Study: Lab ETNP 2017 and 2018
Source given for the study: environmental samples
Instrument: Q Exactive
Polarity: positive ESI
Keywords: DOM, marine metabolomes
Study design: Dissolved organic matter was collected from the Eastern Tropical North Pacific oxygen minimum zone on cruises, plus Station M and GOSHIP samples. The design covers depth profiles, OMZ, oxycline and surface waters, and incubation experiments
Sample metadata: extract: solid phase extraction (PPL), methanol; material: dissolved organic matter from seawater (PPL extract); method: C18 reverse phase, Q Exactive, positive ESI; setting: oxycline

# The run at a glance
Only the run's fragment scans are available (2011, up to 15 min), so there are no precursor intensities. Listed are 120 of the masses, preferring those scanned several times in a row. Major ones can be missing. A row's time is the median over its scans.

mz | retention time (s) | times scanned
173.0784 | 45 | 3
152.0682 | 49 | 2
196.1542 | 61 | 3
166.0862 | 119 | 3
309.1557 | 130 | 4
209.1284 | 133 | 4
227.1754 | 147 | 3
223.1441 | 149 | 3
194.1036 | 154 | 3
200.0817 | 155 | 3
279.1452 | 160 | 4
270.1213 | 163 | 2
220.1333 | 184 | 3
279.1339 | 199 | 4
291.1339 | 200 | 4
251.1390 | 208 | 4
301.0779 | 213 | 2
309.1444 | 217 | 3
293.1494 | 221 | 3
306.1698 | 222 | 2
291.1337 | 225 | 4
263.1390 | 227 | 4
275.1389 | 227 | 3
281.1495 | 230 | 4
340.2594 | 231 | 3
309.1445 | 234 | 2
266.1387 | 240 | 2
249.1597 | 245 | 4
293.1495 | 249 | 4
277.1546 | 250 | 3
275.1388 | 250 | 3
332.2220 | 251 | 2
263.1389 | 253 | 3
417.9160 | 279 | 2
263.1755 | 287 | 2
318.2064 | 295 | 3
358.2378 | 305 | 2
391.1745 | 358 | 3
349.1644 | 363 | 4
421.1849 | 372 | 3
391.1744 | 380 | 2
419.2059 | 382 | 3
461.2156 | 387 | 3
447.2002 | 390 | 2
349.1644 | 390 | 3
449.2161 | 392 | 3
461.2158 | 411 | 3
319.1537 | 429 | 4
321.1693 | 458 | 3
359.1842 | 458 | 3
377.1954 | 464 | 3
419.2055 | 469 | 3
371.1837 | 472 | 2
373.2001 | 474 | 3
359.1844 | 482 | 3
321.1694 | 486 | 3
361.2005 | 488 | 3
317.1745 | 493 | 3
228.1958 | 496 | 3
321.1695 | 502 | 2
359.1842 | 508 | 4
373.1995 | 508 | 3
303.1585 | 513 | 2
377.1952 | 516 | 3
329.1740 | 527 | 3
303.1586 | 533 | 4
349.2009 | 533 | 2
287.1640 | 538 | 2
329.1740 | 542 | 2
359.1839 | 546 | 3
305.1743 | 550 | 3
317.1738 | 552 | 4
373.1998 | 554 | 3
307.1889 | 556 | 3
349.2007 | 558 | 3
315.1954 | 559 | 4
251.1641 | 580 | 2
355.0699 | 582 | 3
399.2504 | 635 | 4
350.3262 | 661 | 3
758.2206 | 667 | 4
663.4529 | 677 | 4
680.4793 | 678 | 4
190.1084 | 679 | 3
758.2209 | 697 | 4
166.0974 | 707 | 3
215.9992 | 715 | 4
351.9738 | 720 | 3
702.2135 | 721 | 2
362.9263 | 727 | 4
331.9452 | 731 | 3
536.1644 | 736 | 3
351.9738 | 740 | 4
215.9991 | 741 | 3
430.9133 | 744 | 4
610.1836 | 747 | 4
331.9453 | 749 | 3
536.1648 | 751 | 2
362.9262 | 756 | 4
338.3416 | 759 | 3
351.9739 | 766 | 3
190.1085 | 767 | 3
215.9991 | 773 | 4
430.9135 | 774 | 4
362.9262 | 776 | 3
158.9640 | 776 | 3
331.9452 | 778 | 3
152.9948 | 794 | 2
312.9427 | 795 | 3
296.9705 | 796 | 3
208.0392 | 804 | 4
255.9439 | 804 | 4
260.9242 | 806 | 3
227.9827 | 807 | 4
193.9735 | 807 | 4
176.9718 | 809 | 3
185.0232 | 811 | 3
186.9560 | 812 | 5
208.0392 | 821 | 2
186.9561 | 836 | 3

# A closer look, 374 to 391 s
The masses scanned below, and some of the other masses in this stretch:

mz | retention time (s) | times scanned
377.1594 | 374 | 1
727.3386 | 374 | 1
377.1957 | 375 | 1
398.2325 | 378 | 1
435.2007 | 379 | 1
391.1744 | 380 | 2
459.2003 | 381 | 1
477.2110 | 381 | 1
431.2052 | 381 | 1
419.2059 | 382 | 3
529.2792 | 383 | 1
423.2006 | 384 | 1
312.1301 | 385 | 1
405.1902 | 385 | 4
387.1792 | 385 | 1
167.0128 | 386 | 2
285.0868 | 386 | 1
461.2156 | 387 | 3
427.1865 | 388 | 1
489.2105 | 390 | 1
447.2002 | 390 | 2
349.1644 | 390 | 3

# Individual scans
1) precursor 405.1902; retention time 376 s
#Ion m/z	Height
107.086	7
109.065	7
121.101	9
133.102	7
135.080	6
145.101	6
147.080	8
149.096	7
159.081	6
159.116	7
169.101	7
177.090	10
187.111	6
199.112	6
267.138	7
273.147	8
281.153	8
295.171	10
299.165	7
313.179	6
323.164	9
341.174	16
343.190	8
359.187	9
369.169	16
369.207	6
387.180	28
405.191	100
Ion C22H29O7+, likely [M+H]+ of C22H28O7; structure open. (p = 0.85).
Annotated peaks: 107.086 = C8H11+; 109.065 = C7H9O+; 121.101 = C9H13+; 133.102 = C10H13+; 135.080 = C9H11O+; 145.101 = C11H13+; 147.080 = C10H11O+; 149.096 = C10H13O+; 159.081 = C11H11O+; 159.116 = C12H15+; 169.101 = C13H13+; 187.111 = C13H15O+; 199.112 = C14H15O+; 267.138 = C18H19O2+; 281.153 = C19H21O2+; 299.165 = C19H23O3+; 313.179 = C20H25O3+ loss of C2H4O4; 323.164 = C21H23O3+; 341.174 = C21H25O4+ loss of CH2O2 + H2O; 343.190 = C21H27O4+ loss of CH2O3; 369.169 = C22H25O5+ loss of 2 H2O; 387.180 = C22H27O6+ loss of H2O; 405.191 = C22H29O7+ precursor

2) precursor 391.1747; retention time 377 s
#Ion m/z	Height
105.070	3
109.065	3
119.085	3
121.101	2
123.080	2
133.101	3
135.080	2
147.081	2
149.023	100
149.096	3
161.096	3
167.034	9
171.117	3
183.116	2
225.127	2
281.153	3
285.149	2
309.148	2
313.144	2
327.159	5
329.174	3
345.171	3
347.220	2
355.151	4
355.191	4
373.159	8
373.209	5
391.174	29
Ion C21H27O7+, likely [M+H]+ of C21H26O7; structure open. (p = 0.80).
Annotated peaks: 149.023 = C8H5O3+; 167.034 = C8H7O4+; 327.159 = C20H23O4+ loss of CH2O2 + H2O; 391.174 = C21H27O7+ precursor

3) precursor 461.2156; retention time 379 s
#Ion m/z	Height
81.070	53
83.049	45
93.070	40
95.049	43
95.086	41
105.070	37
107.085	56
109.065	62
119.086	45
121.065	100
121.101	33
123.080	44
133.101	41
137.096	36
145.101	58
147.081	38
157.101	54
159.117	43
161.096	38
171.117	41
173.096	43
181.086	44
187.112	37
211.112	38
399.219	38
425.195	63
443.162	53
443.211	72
Ion formula probably C25H33O8+. (p = 0.79).
Annotated peaks: 81.070 = C6H9+; 83.049 = C5H7O+; 93.070 = C7H9+; 95.049 = C6H7O+; 95.086 = C7H11+; 105.070 = C8H9+; 107.085 = C8H11+; 109.065 = C7H9O+; 119.086 = C9H11+; 121.065 = C8H9O+; 121.101 = C9H13+; 123.080 = C8H11O+; 133.101 = C10H13+; 137.096 = C9H13O+; 145.101 = C11H13+; 147.081 = C10H11O+; 157.101 = C12H13+; 159.117 = C12H15+; 161.096 = C11H13O+; 171.117 = C13H15+; 173.096 = C12H13O+; 181.086 = C10H13O3+; 187.112 = C13H15O+; 211.112 = C15H15O+; 425.195 = C25H29O6+ loss of 2 H2O

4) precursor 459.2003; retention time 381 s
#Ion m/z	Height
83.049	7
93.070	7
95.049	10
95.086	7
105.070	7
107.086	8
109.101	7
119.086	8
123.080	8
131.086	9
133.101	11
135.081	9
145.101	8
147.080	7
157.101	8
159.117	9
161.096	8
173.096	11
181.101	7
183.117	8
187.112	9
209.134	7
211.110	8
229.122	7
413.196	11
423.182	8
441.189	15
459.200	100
Ion formula probably C25H31O8+. (p = 0.78).
Annotated peaks: 83.049 = C5H7O+; 93.070 = C7H9+; 95.049 = C6H7O+; 95.086 = C7H11+; 105.070 = C8H9+; 107.086 = C8H11+; 109.101 = C8H13+; 119.086 = C9H11+; 123.080 = C8H11O+; 131.086 = C10H11+; 133.101 = C10H13+; 135.081 = C9H11O+; 145.101 = C11H13+; 147.080 = C10H11O+; 157.101 = C12H13+; 159.117 = C12H15+; 161.096 = C11H13O+; 173.096 = C12H13O+; 181.101 = C14H13+; 183.117 = C14H15+; 187.112 = C13H15O+; 229.122 = C15H17O2+; 413.196 = C24H29O6+ loss of CH2O2; 423.182 = C25H27O6+ loss of 2 H2O; 459.200 = C25H31O8+ precursor

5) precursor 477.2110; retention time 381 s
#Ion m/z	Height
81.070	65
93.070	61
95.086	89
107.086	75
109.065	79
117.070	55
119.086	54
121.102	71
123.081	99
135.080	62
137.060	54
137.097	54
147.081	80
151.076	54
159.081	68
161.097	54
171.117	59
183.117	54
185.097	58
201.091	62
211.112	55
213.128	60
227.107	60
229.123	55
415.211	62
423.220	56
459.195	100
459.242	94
Ion formula probably C25H33O9+. (p = 0.64).
Annotated peaks: 81.070 = C6H9+; 93.070 = C7H9+; 95.086 = C7H11+; 107.086 = C8H11+; 109.065 = C7H9O+; 117.070 = C9H9+; 119.086 = C9H11+; 121.102 = C9H13+; 123.081 = C8H11O+; 135.080 = C9H11O+; 137.060 = C8H9O2+; 137.097 = C9H13O+; 147.081 = C10H11O+; 151.076 = C9H11O2+; 159.081 = C11H11O+; 161.097 = C11H13O+; 171.117 = C13H15+; 183.117 = C14H15+; 185.097 = C13H13O+; 201.091 = C13H13O2+; 211.112 = C15H15O+; 213.128 = C15H17O+; 227.107 = C15H15O2+; 415.211 = C24H31O6+ loss of CH2O3

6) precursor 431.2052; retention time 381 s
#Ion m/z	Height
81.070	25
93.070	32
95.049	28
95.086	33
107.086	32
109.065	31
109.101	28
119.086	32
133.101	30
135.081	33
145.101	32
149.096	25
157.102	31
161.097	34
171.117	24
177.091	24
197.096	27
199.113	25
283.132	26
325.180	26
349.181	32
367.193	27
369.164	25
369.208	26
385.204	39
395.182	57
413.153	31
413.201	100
Ion C24H31O7+, likely [M+H]+ of C24H30O7; structure open. A better scan would help confirm this. (p = 0.74).
Chance of each structure for C24H30O7 [M+H]+: 16% Terretonin C, C=C1CC2(O)C3(C)CCC(=O)C(C)(C)C3=C(O)C(=O)C2(C)C2C(=O)OC(C)C(=O)C12C; 5% CC1OC2OC(=O)C3(C)CC4=C(CO)C5=C(CCC4(C)C(C1=O)C23)C(C)(C)OC(=O)C5; 3% CC1OC2OC(=O)C3(C)CC4C(C)C5=CC(=O)OC(C)(C)C5=CC(O)C4(C)C(C1=O)C23 (in silico); 3% C=C1CC2C3(C)C(=C(O)C(=O)C2(C)C2C(=O)OC(C)C(=O)C12C)C(C)(C)C(=O)CC3O (in silico); 73% something else
Annotated peaks: 81.070 = C6H9+; 93.070 = C7H9+; 95.049 = C6H7O+; 95.086 = C7H11+; 107.086 = C8H11+; 109.065 = C7H9O+; 109.101 = C8H13+; 119.086 = C9H11+; 133.101 = C10H13+; 135.081 = C9H11O+; 145.101 = C11H13+; 149.096 = C10H13O+; 157.102 = C12H13+; 161.097 = C11H13O+; 171.117 = C13H15+; 177.091 = C11H13O2+; 197.096 = C14H13O+; 199.113 = C14H15O+; 283.132 = C18H19O3+; 325.180 = C21H25O3+; 349.181 = C23H25O3+; 369.208 = C23H29O4+ loss of CH2O3

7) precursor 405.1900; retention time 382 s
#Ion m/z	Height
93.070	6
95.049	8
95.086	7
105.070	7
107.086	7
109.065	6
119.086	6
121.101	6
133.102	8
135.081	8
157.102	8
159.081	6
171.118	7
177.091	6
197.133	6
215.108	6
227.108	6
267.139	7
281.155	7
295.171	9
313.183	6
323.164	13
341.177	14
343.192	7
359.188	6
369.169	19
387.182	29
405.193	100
Ion C22H29O7+, likely [M+H]+ of C22H28O7; structure open. (p = 0.81).
Annotated peaks: 93.070 = C7H9+; 95.049 = C6H7O+; 95.086 = C7H11+; 105.070 = C8H9+; 107.086 = C8H11+; 109.065 = C7H9O+; 119.086 = C9H11+; 121.101 = C9H13+; 133.102 = C10H13+; 135.081 = C9H11O+; 157.102 = C12H13+; 159.081 = C11H11O+; 171.118 = C13H15+; 177.091 = C11H13O2+; 197.133 = C15H17+; 215.108 = C14H15O2+; 267.139 = C18H19O2+; 295.171 = C20H23O2+; 323.164 = C21H23O3+; 343.192 = C21H27O4+ loss of CH2O3; 369.169 = C22H25O5+ loss of 2 H2O; 387.182 = C22H27O6+ loss of H2O; 405.193 = C22H29O7+ precursor

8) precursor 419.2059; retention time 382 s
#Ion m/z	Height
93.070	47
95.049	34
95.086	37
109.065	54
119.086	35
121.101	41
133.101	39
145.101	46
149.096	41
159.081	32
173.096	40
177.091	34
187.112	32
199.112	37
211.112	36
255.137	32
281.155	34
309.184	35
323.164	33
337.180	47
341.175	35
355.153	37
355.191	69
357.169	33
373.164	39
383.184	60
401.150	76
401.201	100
Ion formula probably C23H31O7+. (p = 0.82).
Annotated peaks: 93.070 = C7H9+; 95.049 = C6H7O+; 95.086 = C7H11+; 109.065 = C7H9O+; 119.086 = C9H11+; 121.101 = C9H13+; 133.101 = C10H13+; 145.101 = C11H13+; 149.096 = C10H13O+; 159.081 = C11H11O+; 173.096 = C12H13O+; 177.091 = C11H13O2+; 187.112 = C13H15O+; 199.112 = C14H15O+; 211.112 = C15H15O+; 255.137 = C17H19O2+; 281.155 = C19H21O2+; 309.184 = C21H25O2+; 323.164 = C21H23O3+; 337.180 = C22H25O3+; 341.175 = C21H25O4+ loss of C2H6O3; 355.153 = C21H23O5+; 355.191 = C22H27O4+ loss of CH2O2 + H2O; 357.169 = C21H25O5+ loss of C2H6O2; 373.164 = C21H25O6+ loss of C2H6O; 383.184 = C23H27O5+ loss of 2 H2O

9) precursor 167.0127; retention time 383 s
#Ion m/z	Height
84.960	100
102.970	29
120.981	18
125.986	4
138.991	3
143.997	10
Likely inorganic or metal-containing ion. (p = 0.80)

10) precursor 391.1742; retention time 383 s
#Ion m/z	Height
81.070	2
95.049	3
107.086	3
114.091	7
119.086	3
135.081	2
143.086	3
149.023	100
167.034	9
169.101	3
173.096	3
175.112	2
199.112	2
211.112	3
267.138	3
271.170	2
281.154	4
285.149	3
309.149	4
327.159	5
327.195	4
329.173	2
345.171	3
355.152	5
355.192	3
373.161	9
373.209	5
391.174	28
Ion C21H27O7+, likely [M+H]+ of C21H26O7; structure open. (p = 0.79).
Annotated peaks: 149.023 = C8H5O3+; 167.034 = C8H7O4+; 309.149 = C20H21O3+; 327.159 = C20H23O4+ loss of CH2O2 + H2O; 391.174 = C21H27O7+ precursor

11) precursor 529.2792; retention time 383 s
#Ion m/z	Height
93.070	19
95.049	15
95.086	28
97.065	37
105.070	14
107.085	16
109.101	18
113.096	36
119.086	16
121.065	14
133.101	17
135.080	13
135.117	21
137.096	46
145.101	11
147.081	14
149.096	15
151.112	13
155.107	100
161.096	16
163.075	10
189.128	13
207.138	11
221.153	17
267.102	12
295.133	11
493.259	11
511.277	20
Composition C30H41O8+; not identified further. (p = 0.98).
Annotated peaks: 93.070 = C7H9+; 95.049 = C6H7O+; 95.086 = C7H11+; 97.065 = C6H9O+; 105.070 = C8H9+; 107.085 = C8H11+; 109.101 = C8H13+; 113.096 = C7H13O+; 119.086 = C9H11+; 121.065 = C8H9O+; 133.101 = C10H13+; 135.080 = C9H11O+; 135.117 = C10H15+; 137.096 = C9H13O+; 145.101 = C11H13+; 147.081 = C10H11O+; 149.096 = C10H13O+; 151.112 = C10H15O+; 155.107 = C9H15O2+; 161.096 = C11H13O+; 163.075 = C10H11O2+; 189.128 = C13H17O+; 207.138 = C13H19O2+; 221.153 = C14H21O2+; 267.102 = C17H15O3+; 295.133 = C19H19O3+; 493.259 = C30H37O6+ loss of 2 H2O

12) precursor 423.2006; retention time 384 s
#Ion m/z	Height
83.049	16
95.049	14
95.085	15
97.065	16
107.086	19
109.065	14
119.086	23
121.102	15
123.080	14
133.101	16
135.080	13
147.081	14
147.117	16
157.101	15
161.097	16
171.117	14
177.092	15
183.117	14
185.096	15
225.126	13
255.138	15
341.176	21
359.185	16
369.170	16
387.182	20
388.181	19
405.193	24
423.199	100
Ion formula probably C22H31O8+. (p = 0.80).
Annotated peaks: 83.049 = C5H7O+; 95.049 = C6H7O+; 95.085 = C7H11+; 97.065 = C6H9O+; 107.086 = C8H11+; 109.065 = C7H9O+; 119.086 = C9H11+; 121.102 = C9H13+; 123.080 = C8H11O+; 133.101 = C10H13+; 135.080 = C9H11O+; 147.081 = C10H11O+; 147.117 = C11H15+; 157.101 = C12H13+; 161.097 = C11H13O+; 171.117 = C13H15+; 177.092 = C11H13O2+; 183.117 = C14H15+; 185.096 = C13H13O+; 255.138 = C17H19O2+; 341.176 = C21H25O4+; 359.185 = C21H27O5+ loss of CH2O2 + H2O; 369.170 = C22H25O5+ loss of 3 H2O; 387.182 = C22H27O6+ loss of 2 H2O; 423.199 = C22H31O8+ precursor

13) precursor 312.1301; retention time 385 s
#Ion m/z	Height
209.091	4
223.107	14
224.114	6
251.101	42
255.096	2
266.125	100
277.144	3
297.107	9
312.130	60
Ion formula probably C12H18N5O5+. (p = 0.69).
Annotated peaks: 223.107 = C9H13N5O2+•; 224.114 = C9H14N5O2+ loss of C3H4O3; 251.101 = C10H13N5O3+•; 266.125 = C11H16N5O3+ loss of CH2O2; 312.130 = C12H18N5O5+ precursor

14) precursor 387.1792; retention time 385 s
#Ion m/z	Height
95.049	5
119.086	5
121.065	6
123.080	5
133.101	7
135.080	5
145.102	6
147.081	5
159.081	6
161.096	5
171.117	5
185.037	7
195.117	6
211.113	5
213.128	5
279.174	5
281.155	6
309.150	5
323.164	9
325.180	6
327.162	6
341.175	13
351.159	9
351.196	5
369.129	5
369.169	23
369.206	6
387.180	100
Composition C22H27O6+; not identified further. (p = 0.96).
Annotated peaks: 95.049 = C6H7O+; 119.086 = C9H11+; 121.065 = C8H9O+; 123.080 = C8H11O+; 133.101 = C10H13+; 135.080 = C9H11O+; 145.102 = C11H13+; 147.081 = C10H11O+; 159.081 = C11H11O+; 161.096 = C11H13O+; 171.117 = C13H15+; 195.117 = C15H15+; 213.128 = C15H17O+; 279.174 = C20H23O+; 281.155 = C19H21O2+; 323.164 = C21H23O3+ loss of CH2O2 + H2O; 325.180 = C21H25O3+ loss of CH2O3; 341.175 = C21H25O4+ loss of CH2O2; 351.159 = C22H23O4+ loss of 2 H2O; 369.169 = C22H25O5+ loss of H2O; 387.180 = C22H27O6+ precursor

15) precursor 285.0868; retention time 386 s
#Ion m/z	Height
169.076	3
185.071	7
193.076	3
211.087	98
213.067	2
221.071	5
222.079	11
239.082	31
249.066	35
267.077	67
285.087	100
Ion C15H13N2O4+, likely [M+H]+ of C15H12N2O4; structure open. (p = 0.97).
Annotated peaks: 185.071 = C11H9N2O+; 211.087 = C13H11N2O+ loss of C2H2O3; 221.071 = C14H9N2O+ loss of CH2O2 + H2O; 222.079 = C14H10N2O+•; 239.082 = C14H11N2O2+ loss of CH2O2; 249.066 = C15H9N2O2+ loss of 2 H2O; 267.077 = C15H11N2O3+ loss of H2O; 285.087 = C15H13N2O4+ precursor

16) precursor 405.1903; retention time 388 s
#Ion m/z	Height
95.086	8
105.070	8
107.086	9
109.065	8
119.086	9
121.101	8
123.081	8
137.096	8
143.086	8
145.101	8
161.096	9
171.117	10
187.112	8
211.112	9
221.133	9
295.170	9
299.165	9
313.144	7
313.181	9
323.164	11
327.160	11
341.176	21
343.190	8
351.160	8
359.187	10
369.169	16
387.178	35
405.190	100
Ion C22H29O7+, likely [M+H]+ of C22H28O7; structure open. (p = 0.85).
Annotated peaks: 95.086 = C7H11+; 105.070 = C8H9+; 107.086 = C8H11+; 109.065 = C7H9O+; 119.086 = C9H11+; 121.101 = C9H13+; 123.081 = C8H11O+; 137.096 = C9H13O+; 143.086 = C11H11+; 145.101 = C11H13+; 161.096 = C11H13O+; 171.117 = C13H15+; 187.112 = C13H15O+; 211.112 = C15H15O+; 221.133 = C17H17+; 295.170 = C20H23O2+; 299.165 = C19H23O3+; 313.144 = C19H21O4+ loss of C3H8O3; 313.181 = C20H25O3+ loss of C2H4O4; 323.164 = C21H23O3+; 327.160 = C20H23O4+ loss of C2H6O3; 341.176 = C21H25O4+ loss of CH2O2 + H2O; 343.190 = C21H27O4+ loss of CH2O3; 351.160 = C22H23O4+ loss of 3 H2O; 369.169 = C22H25O5+ loss of 2 H2O; 405.190 = C22H29O7+ precursor

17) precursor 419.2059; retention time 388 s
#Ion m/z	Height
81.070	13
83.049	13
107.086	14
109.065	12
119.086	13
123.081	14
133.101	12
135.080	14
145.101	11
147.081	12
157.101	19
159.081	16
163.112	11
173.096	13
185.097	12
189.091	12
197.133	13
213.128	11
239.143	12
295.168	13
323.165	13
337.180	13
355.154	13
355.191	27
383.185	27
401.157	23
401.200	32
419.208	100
Composition C23H31O7+; not identified further. (p = 0.96).
Annotated peaks: 81.070 = C6H9+; 83.049 = C5H7O+; 107.086 = C8H11+; 109.065 = C7H9O+; 119.086 = C9H11+; 123.081 = C8H11O+; 133.101 = C10H13+; 135.080 = C9H11O+; 145.101 = C11H13+; 147.081 = C10H11O+; 157.101 = C12H13+; 159.081 = C11H11O+; 163.112 = C11H15O+; 173.096 = C12H13O+; 185.097 = C13H13O+; 189.091 = C12H13O2+; 197.133 = C15H17+; 213.128 = C15H17O+; 239.143 = C17H19O+; 323.165 = C21H23O3+; 337.180 = C22H25O3+; 355.154 = C21H23O5+; 355.191 = C22H27O4+ loss of CH2O2 + H2O; 383.185 = C23H27O5+ loss of 2 H2O; 419.208 = C23H31O7+ precursor

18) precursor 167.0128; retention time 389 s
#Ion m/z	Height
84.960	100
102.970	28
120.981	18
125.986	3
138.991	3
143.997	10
Likely inorganic or metal-containing ion. (p = 0.80)

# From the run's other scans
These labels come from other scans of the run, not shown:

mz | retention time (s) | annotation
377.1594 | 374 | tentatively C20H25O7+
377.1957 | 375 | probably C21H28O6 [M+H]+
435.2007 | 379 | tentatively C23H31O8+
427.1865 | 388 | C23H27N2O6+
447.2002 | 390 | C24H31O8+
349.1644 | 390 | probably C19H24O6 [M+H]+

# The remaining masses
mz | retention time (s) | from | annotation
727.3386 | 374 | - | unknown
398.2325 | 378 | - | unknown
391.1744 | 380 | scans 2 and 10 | probably C21H26O7 [M+H]+
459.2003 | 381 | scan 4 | tentatively C25H31O8+
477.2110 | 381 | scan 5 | tentatively C25H33O9+
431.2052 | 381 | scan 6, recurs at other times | probably C24H30O7 [M+H]+ (perhaps background, or a peak's tail)
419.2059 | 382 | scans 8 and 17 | tentatively C23H31O7+
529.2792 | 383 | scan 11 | C30H41O8+
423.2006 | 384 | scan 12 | tentatively C22H31O8+
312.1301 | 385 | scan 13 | tentatively C12H18N5O5+
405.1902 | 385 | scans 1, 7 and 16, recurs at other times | probably C22H28O7 [M+H]+ (perhaps background, or a peak's tail)
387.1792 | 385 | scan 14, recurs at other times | C22H27O6+ (perhaps background, or a peak's tail)
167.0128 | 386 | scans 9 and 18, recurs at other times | probably an inorganic or metal-containing ion (perhaps background, or a peak's tail)
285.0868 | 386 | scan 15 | probably C15H12N2O4 [M+H]+
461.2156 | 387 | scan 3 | tentatively C25H33O8+
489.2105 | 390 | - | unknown